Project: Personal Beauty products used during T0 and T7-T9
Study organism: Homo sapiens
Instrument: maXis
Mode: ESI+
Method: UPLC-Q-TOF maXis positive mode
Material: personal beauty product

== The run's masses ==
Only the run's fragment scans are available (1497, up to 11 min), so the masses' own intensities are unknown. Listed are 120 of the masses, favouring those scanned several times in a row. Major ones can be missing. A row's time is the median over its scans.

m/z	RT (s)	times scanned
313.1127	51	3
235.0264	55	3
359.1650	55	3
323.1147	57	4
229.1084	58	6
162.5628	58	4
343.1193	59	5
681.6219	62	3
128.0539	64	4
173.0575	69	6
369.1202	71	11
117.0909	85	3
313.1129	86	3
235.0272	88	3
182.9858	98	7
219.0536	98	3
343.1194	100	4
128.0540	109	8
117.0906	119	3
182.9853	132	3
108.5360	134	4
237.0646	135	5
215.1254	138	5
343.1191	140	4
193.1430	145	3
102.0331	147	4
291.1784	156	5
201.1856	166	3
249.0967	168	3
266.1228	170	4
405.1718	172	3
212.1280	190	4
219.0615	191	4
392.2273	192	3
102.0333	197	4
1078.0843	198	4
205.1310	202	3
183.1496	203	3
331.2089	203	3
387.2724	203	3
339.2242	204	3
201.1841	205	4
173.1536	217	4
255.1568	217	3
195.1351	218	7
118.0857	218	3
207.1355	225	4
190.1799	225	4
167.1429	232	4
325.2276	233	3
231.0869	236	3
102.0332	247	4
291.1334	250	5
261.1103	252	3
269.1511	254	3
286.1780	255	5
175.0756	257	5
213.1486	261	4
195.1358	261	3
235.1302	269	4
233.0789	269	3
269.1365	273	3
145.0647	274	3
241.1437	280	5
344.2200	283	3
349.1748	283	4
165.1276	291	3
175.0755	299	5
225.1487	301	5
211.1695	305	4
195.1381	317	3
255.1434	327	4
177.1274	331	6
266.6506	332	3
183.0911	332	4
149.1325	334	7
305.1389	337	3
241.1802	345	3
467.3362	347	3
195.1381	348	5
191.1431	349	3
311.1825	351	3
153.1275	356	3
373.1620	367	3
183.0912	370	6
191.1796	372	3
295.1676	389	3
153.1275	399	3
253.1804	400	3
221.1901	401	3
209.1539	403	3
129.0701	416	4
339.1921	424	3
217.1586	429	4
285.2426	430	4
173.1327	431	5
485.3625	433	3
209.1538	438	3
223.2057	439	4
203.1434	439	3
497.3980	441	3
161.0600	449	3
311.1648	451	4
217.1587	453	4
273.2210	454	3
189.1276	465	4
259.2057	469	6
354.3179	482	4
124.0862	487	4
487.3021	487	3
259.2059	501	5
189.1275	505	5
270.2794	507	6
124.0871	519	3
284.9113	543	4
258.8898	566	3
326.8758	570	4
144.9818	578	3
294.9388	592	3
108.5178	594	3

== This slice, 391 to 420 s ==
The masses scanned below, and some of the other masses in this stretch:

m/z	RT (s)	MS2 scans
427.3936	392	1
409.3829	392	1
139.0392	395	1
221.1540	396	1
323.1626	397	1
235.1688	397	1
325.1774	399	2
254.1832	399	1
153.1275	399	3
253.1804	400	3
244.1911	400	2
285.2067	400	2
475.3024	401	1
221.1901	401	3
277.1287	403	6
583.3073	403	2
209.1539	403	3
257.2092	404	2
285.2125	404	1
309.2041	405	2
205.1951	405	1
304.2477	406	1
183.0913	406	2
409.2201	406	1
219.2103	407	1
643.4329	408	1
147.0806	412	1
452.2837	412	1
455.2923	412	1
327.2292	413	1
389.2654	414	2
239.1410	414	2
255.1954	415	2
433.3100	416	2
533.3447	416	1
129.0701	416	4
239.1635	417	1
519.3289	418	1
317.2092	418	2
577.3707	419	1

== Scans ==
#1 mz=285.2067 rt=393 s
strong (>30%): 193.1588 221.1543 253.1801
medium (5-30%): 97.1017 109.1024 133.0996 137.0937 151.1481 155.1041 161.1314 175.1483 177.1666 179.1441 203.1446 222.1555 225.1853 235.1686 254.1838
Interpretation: Likely formula C16H28O4 ([M+H]+, ion C16H29O4+). Confidence 0.94.
Peak formulas, by exact mass: 97.1017 C7H13+ (loss of C9H16O4); 109.1024 C8H13+ (loss of C8H16O4); 133.0996 C10H13+; 151.1481 C11H19+ (loss of C5H10O4); 175.1483 C13H19+; 179.1441 C12H19O+ (loss of C4H10O3); 193.1588 C13H21O+ (loss of C3H8O3); 203.1446 C14H19O+; 221.1543 C14H21O2+; 225.1853 C14H25O2+ (loss of C2H4O2); 235.1686 C15H23O2+; 253.1801 C15H25O3+ (loss of CH4O)

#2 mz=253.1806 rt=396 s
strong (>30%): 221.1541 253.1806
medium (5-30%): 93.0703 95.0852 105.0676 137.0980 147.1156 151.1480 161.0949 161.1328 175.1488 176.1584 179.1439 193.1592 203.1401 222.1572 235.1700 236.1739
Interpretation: Ion formula C15H25O3+; adduct and structure open. Confidence 1.00.
Peak formulas, by exact mass: 93.0703 C7H9+ (loss of C8H16O3); 95.0852 C7H11+ (loss of C8H14O3); 147.1156 C11H15+ (loss of C4H10O3); 151.1480 C11H19+ (loss of C4H6O3); 161.1328 C12H17+ (loss of C3H8O3); 175.1488 C13H19+ (loss of C2H6O3); 179.1439 C12H19O+ (loss of C3H6O2); 193.1592 C13H21O+ (loss of C2H4O2); 221.1541 C14H21O2+ (loss of CH4O); 235.1700 C15H23O2+ (loss of H2O); 253.1806 C15H25O3+ precursor

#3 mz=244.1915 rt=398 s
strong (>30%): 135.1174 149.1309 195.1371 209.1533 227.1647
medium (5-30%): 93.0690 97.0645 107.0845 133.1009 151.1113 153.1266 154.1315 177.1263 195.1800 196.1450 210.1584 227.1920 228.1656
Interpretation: Likely Methyl dihydrojasmonate, CCCCCC1C(=O)CCC1CC(=O)OC (C13H22O3, [M+NH4]+). Confidence 0.78.
Structure candidates for C13H22O3 [M+NH4]+, most likely first: 0.78 Methyl dihydrojasmonate, CCCCCC1C(=O)CCC1CC(=O)OC; 0.22 other
Peak formulas, by exact mass: 93.0690 C7H9+; 97.0645 C6H9O+ (loss of C7H17NO2); 107.0845 C8H11+; 133.1009 C10H13+; 135.1174 C10H15+; 149.1309 C11H17+; 151.1113 C10H15O+; 153.1266 C10H17O+ (*C1CCC(=O)C1CCCCC); 177.1263 C12H17O+; 195.1371 C12H19O2+; 209.1533 C13H21O2+ (loss of H2O + NH3); 227.1647 C13H23O3+ (loss of NH3)

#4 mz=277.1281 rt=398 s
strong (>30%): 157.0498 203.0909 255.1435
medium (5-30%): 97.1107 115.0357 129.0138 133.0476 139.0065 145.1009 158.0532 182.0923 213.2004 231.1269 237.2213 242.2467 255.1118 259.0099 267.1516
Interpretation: Tentatively Triethyl citrate, CCOC(=O)CC(O)(CC(=O)OCC)C(=O)OCC (C12H20O7, [M+H]+). Much of the strong signal is not assigned to this ion.

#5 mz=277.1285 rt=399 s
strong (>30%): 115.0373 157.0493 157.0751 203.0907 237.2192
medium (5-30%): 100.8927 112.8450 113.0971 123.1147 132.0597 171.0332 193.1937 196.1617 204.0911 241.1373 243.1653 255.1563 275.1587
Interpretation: Tentatively Triethyl citrate, CCOC(=O)CC(O)(CC(=O)OCC)C(=O)OCC (C12H20O7, [M+H]+). Much of the strong signal is not assigned to this ion.

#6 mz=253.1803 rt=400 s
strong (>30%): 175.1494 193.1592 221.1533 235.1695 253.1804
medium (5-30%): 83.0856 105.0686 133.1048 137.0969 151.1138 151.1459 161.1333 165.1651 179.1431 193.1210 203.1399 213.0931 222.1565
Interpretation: Ion formula C15H25O3+; adduct and structure open. Confidence 0.99.
Peak formulas, by exact mass: 83.0856 C6H11+ (loss of C9H14O3); 105.0686 C8H9+ (loss of C7H16O3); 137.0969 C9H13O+ (loss of C6H12O2); 161.1333 C12H17+ (loss of C3H8O3); 175.1494 C13H19+ (loss of C2H6O3); 179.1431 C12H19O+ (loss of C3H6O2); 193.1210 C12H17O2+ (loss of C3H8O); 193.1592 C13H21O+ (loss of C2H4O2); 221.1533 C14H21O2+ (loss of CH4O); 235.1695 C15H23O2+ (loss of H2O); 253.1804 C15H25O3+ precursor

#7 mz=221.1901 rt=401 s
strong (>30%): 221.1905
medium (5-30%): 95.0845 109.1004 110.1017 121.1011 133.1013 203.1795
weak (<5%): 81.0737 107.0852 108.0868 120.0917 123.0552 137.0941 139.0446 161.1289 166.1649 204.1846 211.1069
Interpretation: Ion formula C15H25O+; adduct and structure open.

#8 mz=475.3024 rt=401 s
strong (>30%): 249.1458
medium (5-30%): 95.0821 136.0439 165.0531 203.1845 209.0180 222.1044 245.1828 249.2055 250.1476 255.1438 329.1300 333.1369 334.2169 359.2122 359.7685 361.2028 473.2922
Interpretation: Tentatively Methyl dihydrojasmonate, CCCCCC1C(=O)CCC1CC(=O)OC (C13H22O3, [2M+Na]+). This ion alone may not settle the call. Confidence 0.53.
Peak formulas, by exact mass: 249.1458 C13H22NaO3+; 249.2055 C13H29O4+

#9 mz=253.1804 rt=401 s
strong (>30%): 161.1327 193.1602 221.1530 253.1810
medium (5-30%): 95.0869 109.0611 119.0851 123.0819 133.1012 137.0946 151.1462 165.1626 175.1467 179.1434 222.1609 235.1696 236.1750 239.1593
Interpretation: Ion formula C15H25O3+; adduct and structure open. Confidence 1.00.
Peak formulas, by exact mass: 95.0869 C7H11+ (loss of C8H14O3); 119.0851 C9H11+ (loss of C6H14O3); 133.1012 C10H13+ (loss of C5H12O3); 137.0946 C9H13O+ (loss of C6H12O2); 161.1327 C12H17+ (loss of C3H8O3); 165.1626 C12H21+ (loss of C3H4O3); 175.1467 C13H19+ (loss of C2H6O3); 179.1434 C12H19O+ (loss of C3H6O2); 193.1602 C13H21O+ (loss of C2H4O2); 221.1530 C14H21O2+ (loss of CH4O); 235.1696 C15H23O2+ (loss of H2O); 253.1810 C15H25O3+ precursor

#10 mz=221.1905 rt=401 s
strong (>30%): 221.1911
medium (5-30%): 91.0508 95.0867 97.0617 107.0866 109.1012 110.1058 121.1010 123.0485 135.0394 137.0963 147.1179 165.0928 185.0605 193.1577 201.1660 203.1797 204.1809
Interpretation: Ion formula C15H25O+; adduct and structure open.

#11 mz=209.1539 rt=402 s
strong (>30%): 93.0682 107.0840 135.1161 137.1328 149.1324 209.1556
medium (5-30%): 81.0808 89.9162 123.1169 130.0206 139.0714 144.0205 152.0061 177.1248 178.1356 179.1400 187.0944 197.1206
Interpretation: Neutral losses: C2H4O2 to 149.1324. Fragments with one fitting formula: 149.1324 C11H17+, 137.1328 C10H17+, 123.1169 C9H15+. Candidate ion formulas, none certain: C13H21O2+ 0.44.

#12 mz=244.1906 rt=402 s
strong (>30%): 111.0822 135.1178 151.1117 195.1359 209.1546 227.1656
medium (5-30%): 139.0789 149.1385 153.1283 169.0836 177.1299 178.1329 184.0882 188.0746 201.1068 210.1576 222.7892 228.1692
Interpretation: Tentatively Methyl dihydrojasmonate, CCCCCC1C(=O)CCC1CC(=O)OC (C13H22O3, [M+NH4]+). Much of the strong signal is not assigned to this ion.

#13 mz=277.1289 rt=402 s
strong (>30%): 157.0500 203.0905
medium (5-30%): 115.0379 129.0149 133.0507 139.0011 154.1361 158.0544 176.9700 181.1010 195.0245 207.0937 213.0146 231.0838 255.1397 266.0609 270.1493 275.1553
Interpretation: Tentatively Triethyl citrate, CCOC(=O)CC(O)(CC(=O)OCC)C(=O)OCC (C12H20O7, [M+H]+). Much of the strong signal is not assigned to this ion.

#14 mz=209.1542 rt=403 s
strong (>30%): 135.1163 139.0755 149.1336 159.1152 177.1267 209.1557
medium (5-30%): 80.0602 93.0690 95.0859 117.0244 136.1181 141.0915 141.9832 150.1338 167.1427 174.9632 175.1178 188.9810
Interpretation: Neutral losses: CH4O to 177.1267, C2H2O to 167.1427, C2H4O2 to 149.1336, C5H8 to 141.0915. Candidate ion formulas, none certain: C13H21O2+ 0.59. If C13H21O2+: fragment formulas: 177.1267 C12H17O+, 167.1427 C11H19O+, 149.1336 C11H17+, 141.0915 C8H13O2+, 139.0755 C8H11O2+, 135.1163 C10H15+, 95.0859 C7H11+, 93.0690 C7H9+.

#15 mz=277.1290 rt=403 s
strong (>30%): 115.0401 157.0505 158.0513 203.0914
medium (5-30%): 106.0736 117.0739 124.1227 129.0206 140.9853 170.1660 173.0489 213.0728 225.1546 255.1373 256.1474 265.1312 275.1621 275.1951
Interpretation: Tentatively Triethyl citrate, CCOC(=O)CC(O)(CC(=O)OCC)C(=O)OCC (C12H20O7, [M+H]+). Much of the strong signal is not assigned to this ion.

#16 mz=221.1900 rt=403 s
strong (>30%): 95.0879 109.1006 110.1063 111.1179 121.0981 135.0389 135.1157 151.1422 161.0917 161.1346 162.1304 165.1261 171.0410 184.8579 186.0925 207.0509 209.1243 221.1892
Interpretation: Ion formula C15H25O+; adduct and structure open. Much of the strong signal is not assigned to this ion.

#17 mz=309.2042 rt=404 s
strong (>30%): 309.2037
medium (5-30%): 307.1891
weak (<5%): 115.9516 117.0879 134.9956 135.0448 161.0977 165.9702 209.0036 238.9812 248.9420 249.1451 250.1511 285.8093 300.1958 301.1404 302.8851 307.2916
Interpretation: Ion formula probably C18H29O4+. This spectrum alone may not be enough to confirm it.

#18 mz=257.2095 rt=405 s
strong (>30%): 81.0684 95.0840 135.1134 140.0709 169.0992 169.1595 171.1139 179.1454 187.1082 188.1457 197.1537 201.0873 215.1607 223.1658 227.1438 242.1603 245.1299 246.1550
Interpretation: Neutral losses: C3H6 to 215.1607.

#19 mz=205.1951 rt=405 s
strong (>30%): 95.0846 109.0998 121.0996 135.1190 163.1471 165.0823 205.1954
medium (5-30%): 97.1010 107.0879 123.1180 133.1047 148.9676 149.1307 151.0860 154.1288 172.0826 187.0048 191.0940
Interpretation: Ion formula C15H25+; adduct and structure open. Much of the strong signal is not assigned to this ion.

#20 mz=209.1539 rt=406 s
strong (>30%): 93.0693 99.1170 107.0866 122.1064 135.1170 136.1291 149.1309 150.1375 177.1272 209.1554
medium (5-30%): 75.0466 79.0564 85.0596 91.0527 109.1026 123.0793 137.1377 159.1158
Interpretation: Ion formula C13H21O2+; adduct and structure open. Possibly formed in the source. Confidence 1.00.
Peak formulas, by exact mass: 91.0527 C7H7+ (loss of C6H14O2); 93.0693 C7H9+ (loss of C6H12O2); 99.1170 C7H15+ (loss of C6H6O2); 107.0866 C8H11+ (loss of C5H10O2); 123.0793 C8H11O+ (loss of C5H10O); 135.1170 C10H15+ (loss of C3H6O2); 149.1309 C11H17+ (loss of C2H4O2); 159.1158 C12H15+; 177.1272 C12H17O+ (loss of CH4O); 209.1554 C13H21O2+ precursor

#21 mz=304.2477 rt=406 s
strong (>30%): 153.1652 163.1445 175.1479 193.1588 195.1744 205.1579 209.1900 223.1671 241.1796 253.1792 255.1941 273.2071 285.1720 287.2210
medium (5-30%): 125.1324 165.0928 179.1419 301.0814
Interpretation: Ion formula probably C16H34NO4+. Much of the strong signal is not assigned to this ion.

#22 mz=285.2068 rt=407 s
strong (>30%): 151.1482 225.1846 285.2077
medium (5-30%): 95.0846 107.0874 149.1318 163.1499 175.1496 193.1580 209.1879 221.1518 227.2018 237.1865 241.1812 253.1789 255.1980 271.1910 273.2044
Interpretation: Ion formula probably C16H29O4+. Confidence 0.80.
Structure candidates for C16H28O4 [M+H]+, most likely first: 0.09 methyl 11-acetyloxy-10-methyldodec-7-enoate, COC(=O)CCCCCC=CCC(C)C(C)OC(C)=O; 0.05 methyl (E)-12-acetyloxytridec-9-enoate, COC(=O)CCCCCCCC=CCC(C)OC(C)=O; 0.05 7-methyl-1,4-dioxacycloheptadecane-5,17-dione, CC1CCCCCCCCCC(=O)OCCOC(=O)C1; 0.81 other
Peak formulas, by exact mass: 95.0846 C7H11+ (loss of C9H18O4); 149.1318 C11H17+ (loss of C5H12O4); 151.1482 C11H19+ (loss of C5H10O4); 193.1580 C13H21O+ (loss of C3H8O3); 209.1879 C14H25O+ (loss of C2H4O3); 221.1518 C14H21O2+; 225.1846 C14H25O2+ (loss of C2H4O2); 227.2018 C14H27O2+ (loss of C2H2O2); 237.1865 C15H25O2+ (loss of CH4O2); 241.1812 C14H25O3+ (loss of C2H4O); 253.1789 C15H25O3+ (loss of CH4O); 271.1910 C15H27O4+ (loss of CH2); 285.2077 C16H29O4+ precursor

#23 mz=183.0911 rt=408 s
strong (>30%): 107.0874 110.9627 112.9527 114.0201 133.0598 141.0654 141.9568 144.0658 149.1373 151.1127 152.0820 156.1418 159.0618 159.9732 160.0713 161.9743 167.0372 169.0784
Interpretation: Fragments with one fitting formula: 144.0658 C6H10NO3+.

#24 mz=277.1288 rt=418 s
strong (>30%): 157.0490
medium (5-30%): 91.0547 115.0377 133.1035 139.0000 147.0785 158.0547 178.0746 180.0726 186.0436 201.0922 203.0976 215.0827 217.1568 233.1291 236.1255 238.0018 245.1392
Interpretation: Tentatively Triethyl citrate, CCOC(=O)CC(O)(CC(=O)OCC)C(=O)OCC (C12H20O7, [M+H]+). Much of the strong signal is not assigned to this ion.

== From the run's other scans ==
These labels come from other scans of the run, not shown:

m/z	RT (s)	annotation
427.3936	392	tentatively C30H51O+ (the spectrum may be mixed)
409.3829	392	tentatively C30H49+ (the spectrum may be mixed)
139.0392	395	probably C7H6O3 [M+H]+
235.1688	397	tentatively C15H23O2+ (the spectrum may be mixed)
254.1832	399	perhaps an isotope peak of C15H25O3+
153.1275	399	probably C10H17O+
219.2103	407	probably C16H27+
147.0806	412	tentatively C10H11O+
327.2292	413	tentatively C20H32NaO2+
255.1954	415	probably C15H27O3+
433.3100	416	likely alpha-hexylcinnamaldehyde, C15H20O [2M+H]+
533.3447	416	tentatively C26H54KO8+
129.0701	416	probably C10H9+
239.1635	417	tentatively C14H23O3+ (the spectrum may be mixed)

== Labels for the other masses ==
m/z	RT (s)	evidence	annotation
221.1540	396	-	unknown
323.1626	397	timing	probably [M+K]+ of the molecule that gives 285.2067 (C16H28O4)
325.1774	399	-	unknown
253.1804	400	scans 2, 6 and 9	C15H25O3+
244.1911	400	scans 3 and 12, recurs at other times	likely Methyl dihydrojasmonate, C13H22O3 [M+NH4]+ (perhaps background, or a peak's tail)
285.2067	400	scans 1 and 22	probably C16H28O4 [M+H]+
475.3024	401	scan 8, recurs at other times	tentatively Methyl dihydrojasmonate, C13H22O3 [2M+Na]+ (perhaps background, or a peak's tail)
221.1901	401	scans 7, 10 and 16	probably C15H25O+
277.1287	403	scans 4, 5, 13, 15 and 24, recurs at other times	tentatively Triethyl citrate, C12H20O7 [M+H]+ (the spectrum may be mixed), usually a lab contaminant (perhaps background, or a peak's tail)
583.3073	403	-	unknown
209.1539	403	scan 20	C13H21O2+
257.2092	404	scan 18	unknown
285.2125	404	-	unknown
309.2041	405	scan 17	tentatively C18H29O4+
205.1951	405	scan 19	probably C15H25+ (the spectrum may be mixed)
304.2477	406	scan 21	tentatively C16H34NO4+ (the spectrum may be mixed)
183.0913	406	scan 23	unknown
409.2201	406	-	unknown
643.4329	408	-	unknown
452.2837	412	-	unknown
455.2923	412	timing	probably [2M+Na]+ of the molecule that gives 433.3100 (likely alpha-hexylcinnamaldehyde)
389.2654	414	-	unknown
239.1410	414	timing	probably [M+Na]+ of the molecule that gives 433.3100 (likely alpha-hexylcinnamaldehyde)
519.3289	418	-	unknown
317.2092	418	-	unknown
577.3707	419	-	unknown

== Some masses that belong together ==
- At 400 s, 2 masses probably come from one molecule, C16H28O4: 285.2067 [M+H]+ and 323.1626 [M+K]+.
- At 416 s, 3 masses probably come from one molecule, likely alpha-hexylcinnamaldehyde (C15H20O): 433.3100 [2M+H]+, 239.1410 [M+Na]+ and 455.2923 [2M+Na]+.